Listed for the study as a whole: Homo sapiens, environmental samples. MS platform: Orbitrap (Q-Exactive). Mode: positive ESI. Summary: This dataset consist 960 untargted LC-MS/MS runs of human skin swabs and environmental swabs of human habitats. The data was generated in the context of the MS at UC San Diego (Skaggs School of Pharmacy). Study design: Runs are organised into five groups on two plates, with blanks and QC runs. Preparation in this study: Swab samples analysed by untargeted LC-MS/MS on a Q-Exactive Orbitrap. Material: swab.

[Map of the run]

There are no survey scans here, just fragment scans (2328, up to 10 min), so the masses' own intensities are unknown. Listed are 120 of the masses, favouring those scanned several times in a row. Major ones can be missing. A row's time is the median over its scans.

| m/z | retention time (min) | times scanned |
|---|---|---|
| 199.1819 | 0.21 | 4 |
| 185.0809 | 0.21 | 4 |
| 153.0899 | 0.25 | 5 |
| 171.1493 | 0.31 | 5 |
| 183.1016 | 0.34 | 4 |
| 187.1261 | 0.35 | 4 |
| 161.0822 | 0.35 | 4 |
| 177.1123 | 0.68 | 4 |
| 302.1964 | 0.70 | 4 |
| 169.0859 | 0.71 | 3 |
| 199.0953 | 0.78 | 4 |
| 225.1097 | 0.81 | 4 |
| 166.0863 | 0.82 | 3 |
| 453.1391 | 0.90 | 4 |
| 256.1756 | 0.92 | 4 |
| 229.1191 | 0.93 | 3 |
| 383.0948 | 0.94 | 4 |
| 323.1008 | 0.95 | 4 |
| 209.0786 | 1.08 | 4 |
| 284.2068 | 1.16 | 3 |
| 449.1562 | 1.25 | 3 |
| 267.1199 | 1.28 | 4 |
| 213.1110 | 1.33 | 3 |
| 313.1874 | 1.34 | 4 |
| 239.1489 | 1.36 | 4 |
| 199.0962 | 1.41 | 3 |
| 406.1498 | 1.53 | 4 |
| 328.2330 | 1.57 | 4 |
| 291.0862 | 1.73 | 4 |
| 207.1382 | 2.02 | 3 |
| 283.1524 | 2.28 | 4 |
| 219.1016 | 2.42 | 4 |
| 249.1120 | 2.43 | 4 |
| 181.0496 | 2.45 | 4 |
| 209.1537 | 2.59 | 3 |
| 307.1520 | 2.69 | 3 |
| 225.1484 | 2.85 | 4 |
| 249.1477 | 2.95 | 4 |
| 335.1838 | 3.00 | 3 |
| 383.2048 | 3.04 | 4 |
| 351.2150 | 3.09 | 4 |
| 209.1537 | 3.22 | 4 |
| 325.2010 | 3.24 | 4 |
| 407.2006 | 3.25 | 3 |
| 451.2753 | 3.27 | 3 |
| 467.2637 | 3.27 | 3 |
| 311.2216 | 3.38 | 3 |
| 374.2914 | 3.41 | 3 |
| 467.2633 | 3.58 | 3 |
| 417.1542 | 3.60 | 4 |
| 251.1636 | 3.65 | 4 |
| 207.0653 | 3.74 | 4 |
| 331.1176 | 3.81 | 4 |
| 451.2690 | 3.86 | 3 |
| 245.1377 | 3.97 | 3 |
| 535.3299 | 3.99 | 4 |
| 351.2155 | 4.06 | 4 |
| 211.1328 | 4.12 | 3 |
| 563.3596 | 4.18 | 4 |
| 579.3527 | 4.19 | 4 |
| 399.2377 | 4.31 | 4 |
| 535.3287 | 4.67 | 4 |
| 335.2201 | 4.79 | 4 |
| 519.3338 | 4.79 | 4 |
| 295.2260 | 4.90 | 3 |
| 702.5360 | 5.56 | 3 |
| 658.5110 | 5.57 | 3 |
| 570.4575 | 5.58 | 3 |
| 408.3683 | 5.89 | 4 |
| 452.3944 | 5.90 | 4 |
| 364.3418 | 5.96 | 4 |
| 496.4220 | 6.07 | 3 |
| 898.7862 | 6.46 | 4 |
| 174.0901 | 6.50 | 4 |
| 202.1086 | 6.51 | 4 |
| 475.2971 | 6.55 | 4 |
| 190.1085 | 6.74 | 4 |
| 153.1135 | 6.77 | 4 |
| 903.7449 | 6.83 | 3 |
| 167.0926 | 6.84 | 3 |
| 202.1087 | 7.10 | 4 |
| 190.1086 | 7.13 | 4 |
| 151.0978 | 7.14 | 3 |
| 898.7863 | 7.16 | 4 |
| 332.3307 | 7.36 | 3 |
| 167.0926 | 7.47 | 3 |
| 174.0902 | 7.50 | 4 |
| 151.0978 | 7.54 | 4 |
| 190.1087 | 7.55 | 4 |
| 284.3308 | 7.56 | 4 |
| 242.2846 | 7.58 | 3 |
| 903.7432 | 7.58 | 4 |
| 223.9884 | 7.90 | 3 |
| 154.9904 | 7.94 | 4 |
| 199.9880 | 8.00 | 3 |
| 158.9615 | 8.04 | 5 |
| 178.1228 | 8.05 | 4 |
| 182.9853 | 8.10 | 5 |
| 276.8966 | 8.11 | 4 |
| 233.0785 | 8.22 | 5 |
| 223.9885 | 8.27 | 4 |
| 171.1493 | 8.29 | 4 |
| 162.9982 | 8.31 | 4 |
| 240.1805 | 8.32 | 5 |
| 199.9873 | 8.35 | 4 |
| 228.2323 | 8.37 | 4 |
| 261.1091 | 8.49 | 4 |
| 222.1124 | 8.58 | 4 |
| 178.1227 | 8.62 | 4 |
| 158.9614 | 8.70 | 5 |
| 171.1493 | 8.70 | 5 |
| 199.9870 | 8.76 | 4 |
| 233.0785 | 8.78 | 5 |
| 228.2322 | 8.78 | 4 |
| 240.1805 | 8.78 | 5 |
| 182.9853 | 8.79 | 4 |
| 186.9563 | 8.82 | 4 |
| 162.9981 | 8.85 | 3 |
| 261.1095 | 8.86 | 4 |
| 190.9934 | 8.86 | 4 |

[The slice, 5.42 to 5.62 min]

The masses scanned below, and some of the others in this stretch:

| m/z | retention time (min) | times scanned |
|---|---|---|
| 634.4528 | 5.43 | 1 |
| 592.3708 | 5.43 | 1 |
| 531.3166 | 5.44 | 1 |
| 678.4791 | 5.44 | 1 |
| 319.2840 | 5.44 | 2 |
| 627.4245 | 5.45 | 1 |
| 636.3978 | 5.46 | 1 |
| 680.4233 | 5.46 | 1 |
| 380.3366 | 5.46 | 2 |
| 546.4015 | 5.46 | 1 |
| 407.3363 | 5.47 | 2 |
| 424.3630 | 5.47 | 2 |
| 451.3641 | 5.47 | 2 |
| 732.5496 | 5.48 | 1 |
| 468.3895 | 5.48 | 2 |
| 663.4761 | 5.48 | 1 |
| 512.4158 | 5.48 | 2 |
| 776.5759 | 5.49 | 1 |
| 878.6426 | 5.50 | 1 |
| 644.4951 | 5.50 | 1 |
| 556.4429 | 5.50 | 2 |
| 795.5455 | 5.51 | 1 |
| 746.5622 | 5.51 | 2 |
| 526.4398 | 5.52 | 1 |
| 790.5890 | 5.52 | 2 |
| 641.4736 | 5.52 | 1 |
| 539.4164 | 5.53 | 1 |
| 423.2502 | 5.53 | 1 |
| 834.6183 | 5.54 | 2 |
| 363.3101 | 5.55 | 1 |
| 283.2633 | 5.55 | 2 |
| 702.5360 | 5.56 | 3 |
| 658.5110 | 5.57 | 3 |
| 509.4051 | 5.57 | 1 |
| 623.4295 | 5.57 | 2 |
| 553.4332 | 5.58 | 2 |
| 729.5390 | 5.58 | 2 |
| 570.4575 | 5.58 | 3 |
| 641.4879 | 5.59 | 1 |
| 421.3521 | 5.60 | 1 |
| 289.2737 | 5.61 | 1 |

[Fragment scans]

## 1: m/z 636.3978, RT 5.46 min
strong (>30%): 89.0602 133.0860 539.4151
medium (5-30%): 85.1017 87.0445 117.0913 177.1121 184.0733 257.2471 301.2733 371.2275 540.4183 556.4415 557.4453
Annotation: [M+NH4]+ of C28H58O12S; probably CCCCCCCCCCCCOCCOCCOCCOCCOCCOCCOCCOCCOS(=O)(=O)O or a near isomer.
Fragment ions: 539.4151 C28H59O9+ (loss of H3NO3S) | 371.2275 C16H35O9+ | 301.2733 C18H37O3+ | 257.2471 C16H33O2+ | 177.1121 C8H17O4+ | 133.0860 C6H13O3+ | 117.0913 C6H13O2+ | 89.0602 C4H9O2+ | 87.0445 C4H7O2+ | 85.1017 C6H13+

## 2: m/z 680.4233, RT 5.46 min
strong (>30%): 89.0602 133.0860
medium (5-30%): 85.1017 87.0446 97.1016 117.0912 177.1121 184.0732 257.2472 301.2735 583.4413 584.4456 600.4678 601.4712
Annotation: Tentatively CCCCCCCCCCCCOCCOCCOCCOCCOCCOCCOCCOCCOCCOS(=O)(=O)O or a related isomer (C30H62O13S, [M+NH4]+).
Fragment ions: 583.4413 C30H63O10+ (loss of H3NO3S) | 301.2735 C18H37O3+ | 257.2472 C16H33O2+ | 177.1121 C8H17O4+ | 133.0860 C6H13O3+ | 117.0912 C6H13O2+ | 97.1016 C7H13+ | 89.0602 C4H9O2+ | 87.0446 C4H7O2+ | 85.1017 C6H13+

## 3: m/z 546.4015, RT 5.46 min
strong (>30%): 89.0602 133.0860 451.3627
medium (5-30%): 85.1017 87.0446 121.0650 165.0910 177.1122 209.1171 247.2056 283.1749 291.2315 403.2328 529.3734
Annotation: Tentatively CCCCCCCCCc1ccc(OCCOCCOCCOCCOCCOCCOCCO)cc1 or a related isomer (C29H52O8, [M+NH4]+). Class: Benzene and substituted derivatives.
Structure candidates for C29H52O8 [M+NH4]+, most likely first: CCCCCCCCCc1ccc(OCCOCCOCCOCCOCCOCCOCCO)cc1 (0.22) | CCCCCCC(C)(C)c1ccc(OCCOCCOCCOCCOCCOCCOCCO)cc1 (0.18) | something else (0.60)
Fragment ions: 529.3734 C29H53O8+ (loss of NH3) | 451.3627 C24H51O7+ (loss of C5H5NO) | 403.2328 C20H35O8+ | 291.2315 C19H31O2+ | 283.1749 C12H27O7+ | 247.2056 C17H27O+ | 209.1171 C12H17O3+ | 165.0910 C10H13O2+ | 121.0650 C8H9O+ | 87.0446 C4H7O2+ | 85.1017 C6H13+

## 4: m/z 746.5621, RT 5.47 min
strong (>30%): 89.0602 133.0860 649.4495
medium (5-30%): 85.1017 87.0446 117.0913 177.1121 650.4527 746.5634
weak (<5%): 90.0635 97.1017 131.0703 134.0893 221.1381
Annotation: Tentatively CCCCCCCCCCCCCOCCOCCOCCOCCOCCOCCOCCOCCOCCOCCOCCOCCO or a related isomer (C37H76O13, [M+NH4]+).
Structure candidates for C37H76O13 [M+NH4]+, most likely first: CCCCCCCCCCCCCOCCOCCOCCOCCOCCOCCOCCOCCOCCOCCOCCOCCO (0.37) | CC(C)CCCCCCCCCCOCCOCCOCCOCCOCCOCCOCCOCCOCCOCCOCCOCCO (0.04) | something else (0.59)
Fragment ions: 746.5634 C37H80NO13+ (precursor) | 221.1381 C10H21O5+ | 177.1121 C8H17O4+ | 133.0860 C6H13O3+ | 131.0703 C6H11O3+ | 117.0913 C6H13O2+ | 97.1017 C7H13+ | 89.0602 C4H9O2+ | 87.0446 C4H7O2+ | 85.1017 C6H13+

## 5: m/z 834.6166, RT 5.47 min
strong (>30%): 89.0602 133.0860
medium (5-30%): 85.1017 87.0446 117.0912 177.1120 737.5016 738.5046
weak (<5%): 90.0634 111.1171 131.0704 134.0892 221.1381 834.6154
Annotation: Tentatively CCCCCCCCCCCCCOCCOCCOCCOCCOCCOCCOCCOCCOCCOCCOCCOCCOCCOCCO or a related isomer (C41H84O15, [M+NH4]+).
Structure candidates for C41H84O15 [M+NH4]+, most likely first: CCCCCCCCCCCCCOCCOCCOCCOCCOCCOCCOCCOCCOCCOCCOCCOCCOCCOCCO (0.37) | CC(C)CCCCCCCCCCOCCOCCOCCOCCOCCOCCOCCOCCOCCOCCOCCOCCOCCOCCO (0.05) | something else (0.58)
Fragment ions: 834.6154 C41H88NO15+ (precursor) | 177.1120 C8H17O4+ | 133.0860 C6H13O3+ | 131.0704 C6H11O3+ | 117.0912 C6H13O2+ | 89.0602 C4H9O2+ | 87.0446 C4H7O2+ | 85.1017 C6H13+

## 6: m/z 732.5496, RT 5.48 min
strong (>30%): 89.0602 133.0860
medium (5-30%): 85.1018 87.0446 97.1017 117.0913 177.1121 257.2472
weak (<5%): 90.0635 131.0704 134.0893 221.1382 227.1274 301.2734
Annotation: Tentatively CCCCCCCCCCCCOCCOCCOCCOCCOCCOCCOCCOCCOCCOCCOCCOCCO or a related isomer (C36H74O13, [M+NH4]+).
Fragment ions: 257.2472 C16H33O2+ | 177.1121 C8H17O4+ | 133.0860 C6H13O3+ | 117.0913 C6H13O2+ | 97.1017 C7H13+ | 89.0602 C4H9O2+ | 87.0446 C4H7O2+ | 85.1018 C6H13+

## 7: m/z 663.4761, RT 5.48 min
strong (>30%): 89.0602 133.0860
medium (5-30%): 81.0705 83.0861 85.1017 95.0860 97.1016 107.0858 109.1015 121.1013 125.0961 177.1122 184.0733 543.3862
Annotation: Small ions: 121.1013 C9H13+, 109.1015 C8H13+, 107.0858 C8H11+, 97.1016 C7H13+, 95.0860 C7H11+, 89.0602 C4H9O2+, 85.1017 C6H13+, 83.0861 C6H11+, 81.0705 C6H9+.

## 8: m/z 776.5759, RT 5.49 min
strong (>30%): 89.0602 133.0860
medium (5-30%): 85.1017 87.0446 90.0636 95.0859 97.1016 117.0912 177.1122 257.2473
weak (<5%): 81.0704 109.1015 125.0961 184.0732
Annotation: Ion C38H82NO14+, likely [M+NH4]+ of C38H78O14; structure open.
Fragment ions: 257.2473 C16H33O2+ | 177.1122 C8H17O4+ | 133.0860 C6H13O3+ | 117.0912 C6H13O2+ | 109.1015 C8H13+ | 97.1016 C7H13+ | 95.0859 C7H11+ | 89.0602 C4H9O2+ | 87.0446 C4H7O2+ | 85.1017 C6H13+ | 81.0704 C6H9+

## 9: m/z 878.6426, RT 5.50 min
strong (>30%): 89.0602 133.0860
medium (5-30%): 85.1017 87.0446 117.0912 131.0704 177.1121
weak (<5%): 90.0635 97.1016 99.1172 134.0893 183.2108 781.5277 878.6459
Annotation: Ion C43H92NO16+, likely [M+NH4]+ of C43H88O16; structure open.
Structure candidates for C43H88O16 [M+NH4]+, most likely first: CCCCCCCCCCCCCOCCOCCOCCOCCOCCOCCOCCOCCOCCOCCOCCOCCOCCOCCOCCO (0.36) | CC(C)CCCCCCCCCCOCCOCCOCCOCCOCCOCCOCCOCCOCCOCCOCCOCCOCCOCCOCCO (0.07) | something else (0.57)
Fragment ions: 878.6459 C43H92NO16+ (precursor) | 177.1121 C8H17O4+ | 133.0860 C6H13O3+ | 131.0704 C6H11O3+ | 117.0912 C6H13O2+ | 89.0602 C4H9O2+ | 87.0446 C4H7O2+ | 85.1017 C6H13+

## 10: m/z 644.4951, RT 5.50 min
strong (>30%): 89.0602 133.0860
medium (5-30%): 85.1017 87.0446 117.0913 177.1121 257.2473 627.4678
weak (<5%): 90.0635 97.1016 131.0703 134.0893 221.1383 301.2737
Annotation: Tentatively CCCCCCCCCCCCOCCOCCOCCOCCOCCOCCOCCOCCOCCOCCO or a related isomer (C32H66O11, [M+NH4]+).
Fragment ions: 627.4678 C32H67O11+ (loss of NH3) | 301.2737 C18H37O3+ | 257.2473 C16H33O2+ | 221.1383 C10H21O5+ | 177.1121 C8H17O4+ | 133.0860 C6H13O3+ | 117.0913 C6H13O2+ | 97.1016 C7H13+ | 89.0602 C4H9O2+ | 87.0446 C4H7O2+ | 85.1017 C6H13+

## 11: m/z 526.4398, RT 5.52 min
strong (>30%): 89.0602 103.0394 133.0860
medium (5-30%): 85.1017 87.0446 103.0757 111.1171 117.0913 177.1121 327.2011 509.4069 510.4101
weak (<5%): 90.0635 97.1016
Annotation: Small ions: 117.0913 C6H13O2+, 111.1171 C8H15+, 103.0757 C5H11O2+, 103.0394 C4H7O3+, 89.0602 C4H9O2+, 87.0446 C4H7O2+, 85.1017 C6H13+.

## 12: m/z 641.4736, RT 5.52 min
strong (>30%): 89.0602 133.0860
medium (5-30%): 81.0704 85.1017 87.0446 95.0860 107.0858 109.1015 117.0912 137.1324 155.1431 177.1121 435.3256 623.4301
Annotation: Small ions: 137.1324 C10H17+, 117.0912 C6H13O2+, 109.1015 C8H13+, 107.0858 C8H11+, 95.0860 C7H11+, 89.0602 C4H9O2+, 87.0446 C4H7O2+, 85.1017 C6H13+, 81.0704 C6H9+. Tentative formulas, best first: C35H65N2O8+, score 0.39.

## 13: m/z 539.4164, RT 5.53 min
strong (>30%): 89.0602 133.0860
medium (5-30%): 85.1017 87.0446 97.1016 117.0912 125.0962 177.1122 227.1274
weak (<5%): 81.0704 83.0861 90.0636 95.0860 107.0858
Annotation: Ion C28H59O9+, likely [M+H]+ of C28H58O9; structure open.
Structure candidates for C28H58O9 [M+H]+, most likely first: Octaethylene glycol monododecyl ether, CCCCCCCCCCCCOCCOCCOCCOCCOCCOCCOCCOCCO (0.47) | CC(C)CC(C)CC(CC(C)C)OCCOCCOCCOCCOCCOCCOCCOCCO (0.05) | something else (0.48)
Fragment ions: 227.1274 C12H19O4+ | 177.1122 C8H17O4+ | 133.0860 C6H13O3+ | 117.0912 C6H13O2+ | 107.0858 C8H11+ | 97.1016 C7H13+ | 95.0860 C7H11+ | 89.0602 C4H9O2+ | 87.0446 C4H7O2+ | 85.1017 C6H13+ | 83.0861 C6H11+ | 81.0704 C6H9+

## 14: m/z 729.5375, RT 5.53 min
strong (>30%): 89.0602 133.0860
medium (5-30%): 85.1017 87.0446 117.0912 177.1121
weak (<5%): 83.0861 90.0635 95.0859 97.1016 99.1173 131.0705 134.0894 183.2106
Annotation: Tentative composition C37H77O13+. Class: Organooxygen compounds. A better scan would help confirm this.
Fragment ions: 177.1121 C8H17O4+ | 133.0860 C6H13O3+ | 117.0912 C6H13O2+ | 97.1016 C7H13+ | 89.0602 C4H9O2+ | 87.0446 C4H7O2+ | 85.1017 C6H13+

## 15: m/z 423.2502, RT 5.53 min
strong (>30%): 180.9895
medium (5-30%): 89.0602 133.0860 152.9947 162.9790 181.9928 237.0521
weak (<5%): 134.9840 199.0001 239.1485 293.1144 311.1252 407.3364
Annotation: [M+H]+ of C20H39O7P, probably dibutyl 2-dibutoxyphosphorylbutanedioate, CCCCOC(=O)CC(C(=O)OCCCC)P(=O)(OCCCC)OCCCC.
Structure candidates for C20H39O7P [M+H]+, most likely first: dibutyl 2-dibutoxyphosphorylbutanedioate, CCCCOC(=O)CC(C(=O)OCCCC)P(=O)(OCCCC)OCCCC (0.75) | something else (0.25)
Fragment ions: 237.0521 C8H14O6P+ | 199.0001 C4H8O7P+ | 180.9895 C4H6O6P+ | 162.9790 C4H4O5P+ | 152.9947 C3H6O5P+ | 133.0860 C6H13O3+ | 89.0602 C4H9O2+

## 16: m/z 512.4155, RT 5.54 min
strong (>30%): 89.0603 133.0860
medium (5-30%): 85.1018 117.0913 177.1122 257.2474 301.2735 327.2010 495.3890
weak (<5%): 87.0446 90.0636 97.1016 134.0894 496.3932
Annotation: [M+NH4]+ of C26H54O8; probably Dodecylheptaglycol, CCCCCCCCCCCCOCCOCCOCCOCCOCCOCCOCCO or a near isomer. Class: Organooxygen compounds.
Fragment ions: 495.3890 C26H55O8+ (loss of NH3) | 327.2010 C14H31O8+ | 257.2474 C16H33O2+ | 177.1122 C8H17O4+ | 133.0860 C6H13O3+ | 117.0913 C6H13O2+ | 97.1016 C7H13+ | 89.0603 C4H9O2+ | 87.0446 C4H7O2+ | 85.1018 C6H13+

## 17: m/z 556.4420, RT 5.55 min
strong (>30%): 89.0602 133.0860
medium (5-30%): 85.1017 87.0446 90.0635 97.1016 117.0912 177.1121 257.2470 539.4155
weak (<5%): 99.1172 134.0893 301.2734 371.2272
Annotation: Elutes with scan 13, and the two masses fit one molecule, C28H58O9, as [M+H]+ there and [M+NH4]+ here. Tentatively Octaethylene glycol monododecyl ether, CCCCCCCCCCCCOCCOCCOCCOCCOCCOCCOCCOCCO or a related isomer (C28H58O9, [M+NH4]+).
Fragment ions: 539.4155 C28H59O9+ (loss of NH3) | 371.2272 C16H35O9+ | 301.2734 C18H37O3+ | 257.2470 C16H33O2+ | 177.1121 C8H17O4+ | 133.0860 C6H13O3+ | 117.0912 C6H13O2+ | 97.1016 C7H13+ | 89.0602 C4H9O2+ | 87.0446 C4H7O2+ | 85.1017 C6H13+

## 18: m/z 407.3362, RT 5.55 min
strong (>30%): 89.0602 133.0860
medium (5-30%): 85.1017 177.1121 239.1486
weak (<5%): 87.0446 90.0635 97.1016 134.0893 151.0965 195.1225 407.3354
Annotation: Tentative: Laureth-5 (C22H46O6, [M+H]+), CCCCCCCCCCCCOCCOCCOCCOCCOCCO, or a close isomer. Chain isomers are possible.
Fragment ions: 407.3354 C22H47O6+ (precursor) | 239.1486 C10H23O6+ | 195.1225 C8H19O5+ | 151.0965 C6H15O4+ | 97.1016 C7H13+ | 85.1017 C6H13+

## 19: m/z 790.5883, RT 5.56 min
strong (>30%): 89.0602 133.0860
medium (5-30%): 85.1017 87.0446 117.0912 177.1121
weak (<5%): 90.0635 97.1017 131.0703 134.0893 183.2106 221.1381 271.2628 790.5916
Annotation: Ion C39H84NO14+, likely [M+NH4]+ of C39H80O14; structure open.
Structure candidates for C39H80O14 [M+NH4]+, most likely first: CCCCCCCCCCCCCOCCOCCOCCOCCOCCOCCOCCOCCOCCOCCOCCOCCOCCO (0.45) | CC(C)CCCCCCCCCCOCCOCCOCCOCCOCCOCCOCCOCCOCCOCCOCCOCCOCCO (0.05) | something else (0.50)
Fragment ions: 790.5916 C39H84NO14+ (precursor) | 177.1121 C8H17O4+ | 133.0860 C6H13O3+ | 131.0703 C6H11O3+ | 117.0912 C6H13O2+ | 89.0602 C4H9O2+ | 87.0446 C4H7O2+ | 85.1017 C6H13+

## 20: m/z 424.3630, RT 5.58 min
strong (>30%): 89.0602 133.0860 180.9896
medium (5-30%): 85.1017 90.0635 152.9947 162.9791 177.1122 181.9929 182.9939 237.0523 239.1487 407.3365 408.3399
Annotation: Elutes with scan 18, and the two masses fit one molecule, C22H46O6, as [M+H]+ there and [M+NH4]+ here. Tentatively Laureth-5, CCCCCCCCCCCCOCCOCCOCCOCCOCCO or a related isomer (C22H46O6, [M+NH4]+). Class: Organooxygen compounds.
Fragment ions: 407.3365 C22H47O6+ (loss of NH3) | 239.1487 C10H23O6+ | 85.1017 C6H13+

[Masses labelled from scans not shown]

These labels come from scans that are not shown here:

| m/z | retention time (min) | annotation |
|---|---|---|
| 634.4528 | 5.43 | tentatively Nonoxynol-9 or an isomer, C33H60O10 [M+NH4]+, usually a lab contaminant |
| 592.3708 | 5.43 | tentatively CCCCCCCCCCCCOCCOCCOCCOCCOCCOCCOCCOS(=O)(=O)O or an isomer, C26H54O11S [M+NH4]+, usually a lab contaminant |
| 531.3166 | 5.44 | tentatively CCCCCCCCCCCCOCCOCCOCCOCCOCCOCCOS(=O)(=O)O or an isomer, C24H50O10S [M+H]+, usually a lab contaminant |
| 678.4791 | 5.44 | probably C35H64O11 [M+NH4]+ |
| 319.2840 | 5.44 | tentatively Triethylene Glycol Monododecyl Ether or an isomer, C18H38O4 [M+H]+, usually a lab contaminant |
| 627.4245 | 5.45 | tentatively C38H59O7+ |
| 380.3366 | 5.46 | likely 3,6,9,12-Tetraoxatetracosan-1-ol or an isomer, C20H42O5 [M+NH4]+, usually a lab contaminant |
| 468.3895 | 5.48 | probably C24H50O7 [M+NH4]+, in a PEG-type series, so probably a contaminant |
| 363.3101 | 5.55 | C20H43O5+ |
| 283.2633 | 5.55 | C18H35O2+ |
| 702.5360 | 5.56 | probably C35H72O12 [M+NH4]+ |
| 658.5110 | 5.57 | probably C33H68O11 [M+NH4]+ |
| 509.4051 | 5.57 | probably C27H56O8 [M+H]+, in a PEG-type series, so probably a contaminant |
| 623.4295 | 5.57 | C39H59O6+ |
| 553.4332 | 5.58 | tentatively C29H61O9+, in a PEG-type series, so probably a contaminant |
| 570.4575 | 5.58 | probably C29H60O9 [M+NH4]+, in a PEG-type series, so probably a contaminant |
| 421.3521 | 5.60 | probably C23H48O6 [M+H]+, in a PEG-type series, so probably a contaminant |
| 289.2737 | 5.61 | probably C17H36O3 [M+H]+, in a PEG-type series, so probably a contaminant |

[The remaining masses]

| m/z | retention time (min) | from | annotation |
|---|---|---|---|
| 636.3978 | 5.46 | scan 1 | likely CCCCCCCCCCCCOCCOCCOCCOCCOCCOCCOCCOCCOS(=O)(=O)O or an isomer, C28H58O12S [M+NH4]+, usually a lab contaminant |
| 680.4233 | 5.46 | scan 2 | tentatively CCCCCCCCCCCCOCCOCCOCCOCCOCCOCCOCCOCCOCCOS(=O)(=O)O or an isomer, C30H62O13S [M+NH4]+, usually a lab contaminant |
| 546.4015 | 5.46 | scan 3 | tentatively CCCCCCCCCc1ccc(OCCOCCOCCOCCOCCOCCOCCO)cc1 or an isomer, C29H52O8 [M+NH4]+, usually a lab contaminant |
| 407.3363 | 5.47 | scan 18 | tentatively Laureth-5 or an isomer, C22H46O6 [M+H]+, usually a lab contaminant |
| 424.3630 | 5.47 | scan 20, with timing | probably [M+NH4]+ of the molecule that gives 407.3363 (tentatively Laureth-5 or an isomer), usually a lab contaminant |
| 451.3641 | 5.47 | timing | probably [M+H]+ of the molecule that gives 468.3895 (C24H50O7), in a PEG-type series, so probably a contaminant |
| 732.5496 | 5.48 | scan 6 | tentatively CCCCCCCCCCCCOCCOCCOCCOCCOCCOCCOCCOCCOCCOCCOCCOCCO or an isomer, C36H74O13 [M+NH4]+, usually a lab contaminant |
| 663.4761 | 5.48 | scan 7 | not assigned |
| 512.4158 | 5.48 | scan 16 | likely Dodecylheptaglycol or an isomer, C26H54O8 [M+NH4]+, usually a lab contaminant |
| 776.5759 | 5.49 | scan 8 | probably C38H78O14 [M+NH4]+, in a PEG-type series, so probably a contaminant |
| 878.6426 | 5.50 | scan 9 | probably C43H88O16 [M+NH4]+ |
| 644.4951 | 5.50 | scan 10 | tentatively CCCCCCCCCCCCOCCOCCOCCOCCOCCOCCOCCOCCOCCOCCO or an isomer, C32H66O11 [M+NH4]+, usually a lab contaminant |
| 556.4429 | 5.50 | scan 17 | tentatively Octaethylene glycol monododecyl ether or an isomer, C28H58O9 [M+NH4]+, usually a lab contaminant |
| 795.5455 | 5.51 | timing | probably [M+Na]+ of the molecule that gives 790.5890 (C39H80O14) |
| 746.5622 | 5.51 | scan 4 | tentatively CCCCCCCCCCCCCOCCOCCOCCOCCOCCOCCOCCOCCOCCOCCOCCOCCO or an isomer, C37H76O13 [M+NH4]+, usually a lab contaminant |
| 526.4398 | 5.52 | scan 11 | not assigned |
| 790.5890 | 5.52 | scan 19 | probably C39H80O14 [M+NH4]+ |
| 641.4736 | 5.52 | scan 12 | not assigned |
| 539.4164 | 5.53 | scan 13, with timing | probably [M+H]+ of the molecule that gives 556.4429 (tentatively Octaethylene glycol monododecyl ether or an isomer), usually a lab contaminant |
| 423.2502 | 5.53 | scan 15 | likely dibutyl 2-dibutoxyphosphorylbutanedioate, C20H39O7P [M+H]+, usually a lab contaminant |
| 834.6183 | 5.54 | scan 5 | tentatively CCCCCCCCCCCCCOCCOCCOCCOCCOCCOCCOCCOCCOCCOCCOCCOCCOCCOCCO or an isomer, C41H84O15 [M+NH4]+, usually a lab contaminant |
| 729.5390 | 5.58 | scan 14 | tentatively C37H77O13+ |
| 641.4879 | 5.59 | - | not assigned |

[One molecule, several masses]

- At 5.47 min, 2 masses probably come from one molecule, tentatively Laureth-5 or an isomer (C22H46O6), usually a lab contaminant: 407.3363 [M+H]+ and 424.3630 [M+NH4]+.
- At 5.48 min, 2 masses probably come from one molecule, C24H50O7, in a PEG-type series, so probably a contaminant: 468.3895 [M+NH4]+ and 451.3641 [M+H]+.
- At 5.50 min, 2 masses probably come from one molecule, tentatively Octaethylene glycol monododecyl ether or an isomer (C28H58O9), usually a lab contaminant: 556.4429 [M+NH4]+ and 539.4164 [M+H]+.
- At 5.52 min, 2 masses probably come from one molecule, C39H80O14: 790.5890 [M+NH4]+ and 795.5455 [M+Na]+.